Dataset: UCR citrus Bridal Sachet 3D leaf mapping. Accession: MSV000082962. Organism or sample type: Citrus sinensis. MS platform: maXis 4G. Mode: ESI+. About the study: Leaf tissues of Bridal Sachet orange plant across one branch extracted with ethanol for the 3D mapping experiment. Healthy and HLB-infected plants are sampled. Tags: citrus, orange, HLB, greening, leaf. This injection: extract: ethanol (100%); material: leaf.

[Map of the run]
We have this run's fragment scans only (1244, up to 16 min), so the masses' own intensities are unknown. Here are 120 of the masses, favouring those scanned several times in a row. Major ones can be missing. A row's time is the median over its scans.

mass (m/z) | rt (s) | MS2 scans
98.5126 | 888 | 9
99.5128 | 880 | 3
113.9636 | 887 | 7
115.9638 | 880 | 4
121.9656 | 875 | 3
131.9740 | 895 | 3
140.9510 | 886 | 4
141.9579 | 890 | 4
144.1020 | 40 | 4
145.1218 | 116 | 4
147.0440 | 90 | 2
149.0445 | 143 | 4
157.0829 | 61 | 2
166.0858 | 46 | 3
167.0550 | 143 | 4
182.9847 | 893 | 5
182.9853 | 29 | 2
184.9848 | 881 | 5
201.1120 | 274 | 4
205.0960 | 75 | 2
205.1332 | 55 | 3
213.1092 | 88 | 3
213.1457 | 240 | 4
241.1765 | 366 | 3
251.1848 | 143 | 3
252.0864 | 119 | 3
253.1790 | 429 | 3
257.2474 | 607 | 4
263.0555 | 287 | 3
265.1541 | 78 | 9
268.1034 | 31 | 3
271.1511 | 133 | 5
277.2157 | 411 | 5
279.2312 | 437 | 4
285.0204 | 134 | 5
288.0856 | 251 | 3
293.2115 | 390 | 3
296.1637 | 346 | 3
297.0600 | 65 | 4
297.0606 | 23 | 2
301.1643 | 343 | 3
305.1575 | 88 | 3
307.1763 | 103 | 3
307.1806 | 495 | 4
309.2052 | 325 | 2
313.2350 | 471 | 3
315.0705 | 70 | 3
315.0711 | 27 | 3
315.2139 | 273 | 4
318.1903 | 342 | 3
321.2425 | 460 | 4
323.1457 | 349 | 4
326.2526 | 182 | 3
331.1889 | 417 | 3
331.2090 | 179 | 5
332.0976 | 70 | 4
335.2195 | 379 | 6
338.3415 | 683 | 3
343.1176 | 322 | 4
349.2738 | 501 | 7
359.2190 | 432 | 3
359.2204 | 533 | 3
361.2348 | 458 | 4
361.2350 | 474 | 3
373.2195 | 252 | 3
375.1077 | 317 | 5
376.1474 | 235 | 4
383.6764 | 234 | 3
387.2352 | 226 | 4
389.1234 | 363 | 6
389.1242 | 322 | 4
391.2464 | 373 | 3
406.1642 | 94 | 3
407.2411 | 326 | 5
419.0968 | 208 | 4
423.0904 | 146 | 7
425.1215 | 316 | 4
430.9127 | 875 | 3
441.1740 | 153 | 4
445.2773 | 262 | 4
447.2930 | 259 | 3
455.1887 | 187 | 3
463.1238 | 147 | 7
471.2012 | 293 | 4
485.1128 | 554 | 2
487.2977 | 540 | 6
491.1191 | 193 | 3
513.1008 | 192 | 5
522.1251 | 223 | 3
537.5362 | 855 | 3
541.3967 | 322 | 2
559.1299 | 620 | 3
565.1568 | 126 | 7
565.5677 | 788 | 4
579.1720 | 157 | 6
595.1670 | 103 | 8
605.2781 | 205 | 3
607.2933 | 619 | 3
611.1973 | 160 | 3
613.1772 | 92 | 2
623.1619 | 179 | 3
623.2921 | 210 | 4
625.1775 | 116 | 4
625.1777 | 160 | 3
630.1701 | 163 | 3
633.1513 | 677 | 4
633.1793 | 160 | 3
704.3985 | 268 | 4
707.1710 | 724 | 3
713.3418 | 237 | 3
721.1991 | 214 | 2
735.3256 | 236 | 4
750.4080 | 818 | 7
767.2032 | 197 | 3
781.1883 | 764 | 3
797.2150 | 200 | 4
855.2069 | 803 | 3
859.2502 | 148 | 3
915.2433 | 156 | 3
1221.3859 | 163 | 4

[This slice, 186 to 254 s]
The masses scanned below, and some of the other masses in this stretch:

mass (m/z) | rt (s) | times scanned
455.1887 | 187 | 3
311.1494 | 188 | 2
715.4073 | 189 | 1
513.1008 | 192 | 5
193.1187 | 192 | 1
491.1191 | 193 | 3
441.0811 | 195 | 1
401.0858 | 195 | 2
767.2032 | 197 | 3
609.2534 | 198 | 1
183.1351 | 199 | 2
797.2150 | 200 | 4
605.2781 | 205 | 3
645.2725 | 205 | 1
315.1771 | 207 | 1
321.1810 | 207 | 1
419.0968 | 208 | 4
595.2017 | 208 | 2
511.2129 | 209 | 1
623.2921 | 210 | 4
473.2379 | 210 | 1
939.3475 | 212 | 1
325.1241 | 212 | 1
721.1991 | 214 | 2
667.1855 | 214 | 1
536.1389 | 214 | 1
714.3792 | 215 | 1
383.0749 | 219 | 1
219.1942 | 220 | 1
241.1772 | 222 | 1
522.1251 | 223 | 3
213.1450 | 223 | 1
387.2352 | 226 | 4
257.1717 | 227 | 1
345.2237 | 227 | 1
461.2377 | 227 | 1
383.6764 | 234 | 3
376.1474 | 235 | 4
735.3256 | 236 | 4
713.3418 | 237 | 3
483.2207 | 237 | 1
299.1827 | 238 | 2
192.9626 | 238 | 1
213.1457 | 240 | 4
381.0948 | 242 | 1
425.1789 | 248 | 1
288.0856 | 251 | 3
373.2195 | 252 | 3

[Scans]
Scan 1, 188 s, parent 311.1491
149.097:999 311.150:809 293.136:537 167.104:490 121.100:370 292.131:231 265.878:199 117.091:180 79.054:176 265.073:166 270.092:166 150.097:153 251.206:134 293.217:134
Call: C16H23O6+; most likely C16H22O6 as [M+H]+. No structure assigned.
Annotated peaks:
  m/z 79.054 C6H7+
  m/z 117.091 C6H13O2+
  m/z 121.100 C9H13+
  m/z 149.097 C10H13O+
  m/z 293.136 C16H21O5+
  m/z 311.150 precursor

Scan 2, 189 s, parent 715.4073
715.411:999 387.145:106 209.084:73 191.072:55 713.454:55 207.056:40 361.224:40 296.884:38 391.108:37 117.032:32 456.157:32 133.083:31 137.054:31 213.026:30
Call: Ion formula probably C31H64NaO16+. Another ion of the same compound would help confirm this.

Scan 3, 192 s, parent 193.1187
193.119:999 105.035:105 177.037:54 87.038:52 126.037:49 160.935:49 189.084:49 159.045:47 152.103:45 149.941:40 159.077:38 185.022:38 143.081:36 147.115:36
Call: Ion formula probably C10H18NaO2+. Another ion of the same compound would help confirm this.

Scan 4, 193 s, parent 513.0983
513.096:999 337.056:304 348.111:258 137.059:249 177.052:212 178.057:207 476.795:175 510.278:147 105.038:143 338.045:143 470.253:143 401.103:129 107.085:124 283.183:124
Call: Ion formula probably C23H22NaO12+. This scan alone may not settle the call.

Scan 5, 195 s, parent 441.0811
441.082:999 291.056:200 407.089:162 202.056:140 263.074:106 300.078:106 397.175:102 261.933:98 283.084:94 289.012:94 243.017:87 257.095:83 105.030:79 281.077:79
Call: Ion formula C20H18NaO10+; adduct and structure open. Another ion of the same compound would help confirm this.

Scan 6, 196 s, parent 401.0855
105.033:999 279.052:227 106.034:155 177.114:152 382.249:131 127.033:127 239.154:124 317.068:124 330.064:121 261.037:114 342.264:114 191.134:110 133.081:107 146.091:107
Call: Ion formula probably C20H17O9+. Another ion of the same compound would help confirm this.

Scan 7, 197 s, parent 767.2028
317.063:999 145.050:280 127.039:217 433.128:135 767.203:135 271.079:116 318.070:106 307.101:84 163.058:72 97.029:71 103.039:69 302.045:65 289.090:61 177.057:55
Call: C34H39O20+; most likely C34H38O20 as [M+H]+. No structure assigned.
Ranked candidates for C34H38O20 [M+H]+:
  11% COc1cc(-c2oc3cc(O)cc(O)c3c(=O)c2OC2OC(COC(=O)CC(C)(O)CC(=O)O)C(O)C(O)C2OC2OC(C)C(=O)C(O)C2O)ccc1O (in silico)
  89% other
Annotated peaks:
  m/z 97.029 C5H5O2+
  m/z 103.039 C4H7O3+
  m/z 127.039 C6H7O3+
  m/z 145.050 C6H9O4+
  m/z 271.079 C12H15O7+
  m/z 289.090 C12H17O8+
  m/z 307.101 C12H19O9+
  m/z 317.063 C16H13O7+
  m/z 433.128 C25H21O7+
  m/z 767.203 precursor

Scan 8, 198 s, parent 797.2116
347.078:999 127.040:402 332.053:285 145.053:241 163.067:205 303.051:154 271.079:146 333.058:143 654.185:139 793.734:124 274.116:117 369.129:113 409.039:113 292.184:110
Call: Ion formula probably C35H41O21+.
Annotated peaks:
  m/z 127.040 C6H7O3+
  m/z 271.079 C12H15O7+
  m/z 303.051 C15H11O7+
  m/z 409.039 C17H13O12+

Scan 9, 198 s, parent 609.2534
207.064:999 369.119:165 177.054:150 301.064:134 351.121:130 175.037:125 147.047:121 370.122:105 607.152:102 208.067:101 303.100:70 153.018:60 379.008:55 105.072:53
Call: Ion formula probably C30H41O13+.
Annotated peaks:
  m/z 153.018 C7H5O4+
  m/z 175.037 C10H7O3+
  m/z 177.054 C10H9O3+
  m/z 207.064 C11H11O4+
  m/z 303.100 C20H15O3+
  m/z 369.119 C17H21O9+

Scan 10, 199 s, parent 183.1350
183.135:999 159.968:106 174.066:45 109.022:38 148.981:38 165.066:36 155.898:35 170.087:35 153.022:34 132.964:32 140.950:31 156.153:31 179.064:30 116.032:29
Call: Ion formula probably C9H20NaO2+. Another ion of the same compound would help confirm this.

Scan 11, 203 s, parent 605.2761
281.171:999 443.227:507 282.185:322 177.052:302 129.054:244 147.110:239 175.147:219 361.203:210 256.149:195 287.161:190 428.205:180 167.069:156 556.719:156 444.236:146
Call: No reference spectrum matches. Formula: undetermined. Mass differences fit C12H20O10 to 281.171.

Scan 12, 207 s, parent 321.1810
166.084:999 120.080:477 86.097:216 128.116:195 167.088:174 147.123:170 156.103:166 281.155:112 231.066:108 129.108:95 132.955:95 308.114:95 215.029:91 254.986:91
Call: Ion formula probably C17H25N2O4+. This scan alone may not settle the call. Much of the strong signal is not assigned to this ion.

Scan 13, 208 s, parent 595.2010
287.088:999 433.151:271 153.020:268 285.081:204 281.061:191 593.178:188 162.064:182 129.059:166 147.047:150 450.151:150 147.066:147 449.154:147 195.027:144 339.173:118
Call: Tentatively isosakuranetin-7-O-neohesperidoside, COc1ccc(C2CC(=O)c3c(O)cc(OC4OC(CO)C(O)C(O)C4OC4OC(C)C(O)C(O)C4O)cc3O2)cc1 or a related isomer (C28H34O14, [M+H]+).
Annotated peaks:
  m/z 147.066 C6H11O4+
  m/z 195.027 C9H7O5+
  m/z 285.081 C9H17O10+
  m/z 287.088 C16H15O5+
  m/z 339.173 C25H23O+
  m/z 449.154 C26H25O7+

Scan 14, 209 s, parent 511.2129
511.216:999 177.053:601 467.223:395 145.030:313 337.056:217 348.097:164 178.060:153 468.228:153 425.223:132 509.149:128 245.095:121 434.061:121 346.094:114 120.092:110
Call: Ion formula probably C23H36NaO11+. This scan alone may not settle the call.

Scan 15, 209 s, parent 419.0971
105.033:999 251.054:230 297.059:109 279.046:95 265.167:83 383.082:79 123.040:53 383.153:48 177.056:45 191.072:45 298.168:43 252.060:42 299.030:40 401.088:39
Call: Ion formula probably C20H19O10+. This scan alone may not settle the call.
Annotated peaks:
  m/z 105.033 C7H5O+
  m/z 251.054 C12H11O6+
  m/z 297.059 C13H13O8+

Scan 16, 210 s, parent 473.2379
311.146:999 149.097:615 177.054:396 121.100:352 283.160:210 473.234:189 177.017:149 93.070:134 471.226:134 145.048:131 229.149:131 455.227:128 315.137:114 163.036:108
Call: Ion formula probably C23H37O10+. This scan alone may not settle the call.
Annotated peaks:
  m/z 93.070 C7H9+
  m/z 121.100 C9H13+
  m/z 145.048 C6H9O4+
  m/z 177.017 C9H5O4+
  m/z 177.054 C10H9O3+
  m/z 311.146 C16H23O6+
  m/z 455.227 C23H35O9+
  m/z 473.234 precursor

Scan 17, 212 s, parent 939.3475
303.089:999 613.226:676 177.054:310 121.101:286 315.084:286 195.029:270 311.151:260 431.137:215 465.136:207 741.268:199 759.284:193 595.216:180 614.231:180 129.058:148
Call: C44H59O22+; most likely C44H58O22 as [M+H]+. No structure assigned. This scan alone may not settle the call.
Annotated peaks:
  m/z 121.101 C9H13+
  m/z 177.054 C10H9O3+
  m/z 195.029 C9H7O5+
  m/z 303.089 C9H19O11+
  m/z 311.151 C16H23O6+
  m/z 315.084 C17H15O6+
  m/z 741.268 C38H45O15+
  m/z 759.284 C38H47O16+

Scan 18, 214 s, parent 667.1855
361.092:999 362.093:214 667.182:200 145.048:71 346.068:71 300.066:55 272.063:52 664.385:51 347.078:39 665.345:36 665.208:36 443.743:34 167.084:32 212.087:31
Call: C30H35O17+; most likely C30H34O17 as [M+H]+. No structure assigned. Likely class: Flavonoids.
Ranked candidates for C30H34O17 [M+H]+:
  13% COc1cc(-c2cc(=O)c3c(O)c(OC)c(OC4OC(COC(=O)CC(C)(O)CC(=O)O)C(O)C(O)C4O)c(OC)c3o2)ccc1O
  9% COc1cc(-c2cc(=O)c3c(O)c(OC)c(O)c(OC)c3o2)ccc1OC1OC(COC(=O)CC(C)(O)CC(=O)O)C(O)C(O)C1O
  7% COc1cc(-c2cc(=O)c3c(O)c(OC)c(OC4OC(COC(=O)CC(C)(O)CC(=O)O)C(O)C(O)C4O)cc3o2)cc(OC)c1O (in silico)
  71% other
Annotated peaks:
  m/z 145.048 C6H9O4+
  m/z 361.092 C18H17O8+
  m/z 667.182 precursor

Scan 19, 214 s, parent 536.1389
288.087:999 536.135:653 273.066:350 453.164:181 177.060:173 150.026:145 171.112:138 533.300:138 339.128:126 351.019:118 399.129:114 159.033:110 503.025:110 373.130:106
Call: Ion formula probably C24H26NO13+. This scan alone may not settle the call.
Annotated peaks:
  m/z 288.087 C15H14NO5+
  m/z 351.019 C11H11O13+
  m/z 399.129 C18H23O10+
  m/z 536.135 precursor

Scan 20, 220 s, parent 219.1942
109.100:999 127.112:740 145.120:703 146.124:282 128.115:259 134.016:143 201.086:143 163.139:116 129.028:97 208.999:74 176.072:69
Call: Ion formula C12H27O3+; adduct and structure open. This scan alone may not settle the call. Much of the strong signal is not assigned to this ion.

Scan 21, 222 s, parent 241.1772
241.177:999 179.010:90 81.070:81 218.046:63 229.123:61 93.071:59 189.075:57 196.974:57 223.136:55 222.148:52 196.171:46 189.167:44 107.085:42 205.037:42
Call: Ion formula probably C12H26NaO3+.

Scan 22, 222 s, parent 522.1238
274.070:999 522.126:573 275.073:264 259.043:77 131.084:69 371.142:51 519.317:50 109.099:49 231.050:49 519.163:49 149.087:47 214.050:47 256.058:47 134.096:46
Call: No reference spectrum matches. Candidate ion formulas, none certain: C18H29NNaO13S+, score 0.15.

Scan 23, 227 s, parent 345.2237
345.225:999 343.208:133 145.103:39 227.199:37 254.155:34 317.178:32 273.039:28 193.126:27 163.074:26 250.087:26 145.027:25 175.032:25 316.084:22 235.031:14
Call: Ion formula C16H34NaO6+; adduct and structure open. Another ion of the same compound would help confirm this.

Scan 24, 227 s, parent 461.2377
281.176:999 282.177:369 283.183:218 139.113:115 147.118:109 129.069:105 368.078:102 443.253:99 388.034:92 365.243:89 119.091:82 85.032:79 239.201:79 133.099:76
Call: Ion formula probably C22H37O10+.

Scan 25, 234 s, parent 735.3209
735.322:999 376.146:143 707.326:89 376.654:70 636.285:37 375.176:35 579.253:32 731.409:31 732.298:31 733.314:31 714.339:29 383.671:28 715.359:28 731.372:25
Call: Tentatively Citrusin II, CC1NC(=O)C2CCCN2C(=O)CNC(=O)CNC(=O)C(Cc2c[nH]c3ccccc23)NC(=O)C(Cc2ccccc2)NC(=O)C2CCCN2C1=O or a related isomer (C37H44N8O7, [M+Na]+). This scan alone may not settle the call.
Annotated peaks:
  m/z 707.326 C36H44N8NaO6+
  m/z 735.322 precursor

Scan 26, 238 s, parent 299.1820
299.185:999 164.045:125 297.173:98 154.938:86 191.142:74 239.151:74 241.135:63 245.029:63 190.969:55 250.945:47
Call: Ion formula probably C16H27O5+. This scan alone may not settle the call.

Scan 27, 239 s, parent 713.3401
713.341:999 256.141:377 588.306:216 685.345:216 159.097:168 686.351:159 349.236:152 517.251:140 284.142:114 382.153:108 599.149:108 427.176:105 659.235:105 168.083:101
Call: Appears at about the same time as scan 25, and together they fit one molecule, C37H44N8O7, as [M+Na]+ there and [M+H]+ here. The ion is then C37H45N8O7+.
Ranked candidates for C37H44N8O7 [M+H]+:
  19% CC1NC(=O)CNC(=O)CNC(=O)C(Cc2ccccc2)NC(=O)C(Cc2c[nH]c3ccccc23)NC(=O)C2CCCN2C(=O)C2CCCN2C1=O (in silico)
  81% other
Annotated peaks:
  m/z 685.345 C36H45N8O6+
  m/z 713.341 precursor

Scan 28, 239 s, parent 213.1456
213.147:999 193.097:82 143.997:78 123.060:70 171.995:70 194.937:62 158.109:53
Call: Ion formula probably C10H22NaO3+. Another ion of the same compound would help confirm this.

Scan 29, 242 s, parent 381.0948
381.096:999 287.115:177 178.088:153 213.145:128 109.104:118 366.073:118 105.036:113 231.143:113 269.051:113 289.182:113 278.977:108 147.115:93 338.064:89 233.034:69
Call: Ion formula probably C19H18NaO7+. This scan alone may not settle the call. Much of the strong signal is not assigned to this ion.

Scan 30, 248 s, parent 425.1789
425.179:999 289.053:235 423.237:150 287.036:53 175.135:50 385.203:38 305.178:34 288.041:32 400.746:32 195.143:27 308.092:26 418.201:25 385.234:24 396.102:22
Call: Ion formula C19H30NaO9+; adduct and structure open. This scan alone may not settle the call.

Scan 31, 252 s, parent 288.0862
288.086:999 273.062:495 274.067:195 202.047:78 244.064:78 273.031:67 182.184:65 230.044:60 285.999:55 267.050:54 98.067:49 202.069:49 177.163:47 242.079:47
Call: Ion formula probably C15H14NO5+.

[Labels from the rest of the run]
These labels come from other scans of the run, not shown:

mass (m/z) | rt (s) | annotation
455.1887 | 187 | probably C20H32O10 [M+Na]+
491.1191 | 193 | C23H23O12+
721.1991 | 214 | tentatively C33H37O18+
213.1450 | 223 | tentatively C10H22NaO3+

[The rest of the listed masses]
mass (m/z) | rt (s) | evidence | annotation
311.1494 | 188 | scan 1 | probably C16H22O6 [M+H]+
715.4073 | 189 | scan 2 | tentatively C31H64NaO16+
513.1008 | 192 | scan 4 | tentatively C23H22NaO12+
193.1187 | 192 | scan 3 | tentatively C10H18NaO2+
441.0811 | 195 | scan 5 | probably C20H18NaO10+
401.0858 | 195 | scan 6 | tentatively C20H17O9+
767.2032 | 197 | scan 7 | probably C34H38O20 [M+H]+
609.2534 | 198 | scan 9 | tentatively C30H41O13+
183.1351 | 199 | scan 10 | tentatively C9H20NaO2+
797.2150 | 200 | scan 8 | tentatively C35H41O21+
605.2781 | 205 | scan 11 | unknown
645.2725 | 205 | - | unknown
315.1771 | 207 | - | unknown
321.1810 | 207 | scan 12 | tentatively C17H25N2O4+ (the spectrum may be mixed)
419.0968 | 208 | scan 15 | tentatively C20H19O10+
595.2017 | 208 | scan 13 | tentatively isosakuranetin-7-O-neohesperidoside or an isomer, C28H34O14 [M+H]+
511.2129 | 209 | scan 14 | tentatively C23H36NaO11+
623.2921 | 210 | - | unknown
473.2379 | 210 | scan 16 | tentatively C23H37O10+
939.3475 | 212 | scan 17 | probably C44H58O22 [M+H]+
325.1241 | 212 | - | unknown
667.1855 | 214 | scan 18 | probably C30H34O17 [M+H]+
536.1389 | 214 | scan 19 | tentatively C24H26NO13+
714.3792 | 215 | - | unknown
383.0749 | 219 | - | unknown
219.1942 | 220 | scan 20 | probably C12H27O3+ (the spectrum may be mixed)
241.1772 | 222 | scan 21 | tentatively C12H26NaO3+
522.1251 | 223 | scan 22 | unknown
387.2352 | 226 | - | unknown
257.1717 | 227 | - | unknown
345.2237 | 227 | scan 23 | probably C16H34NaO6+
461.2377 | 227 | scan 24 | tentatively C22H37O10+
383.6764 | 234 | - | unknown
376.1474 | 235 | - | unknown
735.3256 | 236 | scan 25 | tentatively Citrusin II or an isomer, C37H44N8O7 [M+Na]+
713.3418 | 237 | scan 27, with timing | probably [M+H]+ of the molecule that gives 735.3256 (tentatively Citrusin II or an isomer)
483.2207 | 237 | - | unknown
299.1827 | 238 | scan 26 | tentatively C16H27O5+
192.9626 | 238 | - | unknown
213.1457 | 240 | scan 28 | tentatively C10H22NaO3+
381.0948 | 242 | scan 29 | tentatively C19H18NaO7+ (the spectrum may be mixed)
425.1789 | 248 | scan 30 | probably C19H30NaO9+
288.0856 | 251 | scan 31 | tentatively C15H14NO5+
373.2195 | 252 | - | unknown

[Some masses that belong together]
- At 236 s, 2 masses probably come from one molecule, tentatively Citrusin II or an isomer (C37H44N8O7): 735.3256 [M+Na]+ and 713.3418 [M+H]+.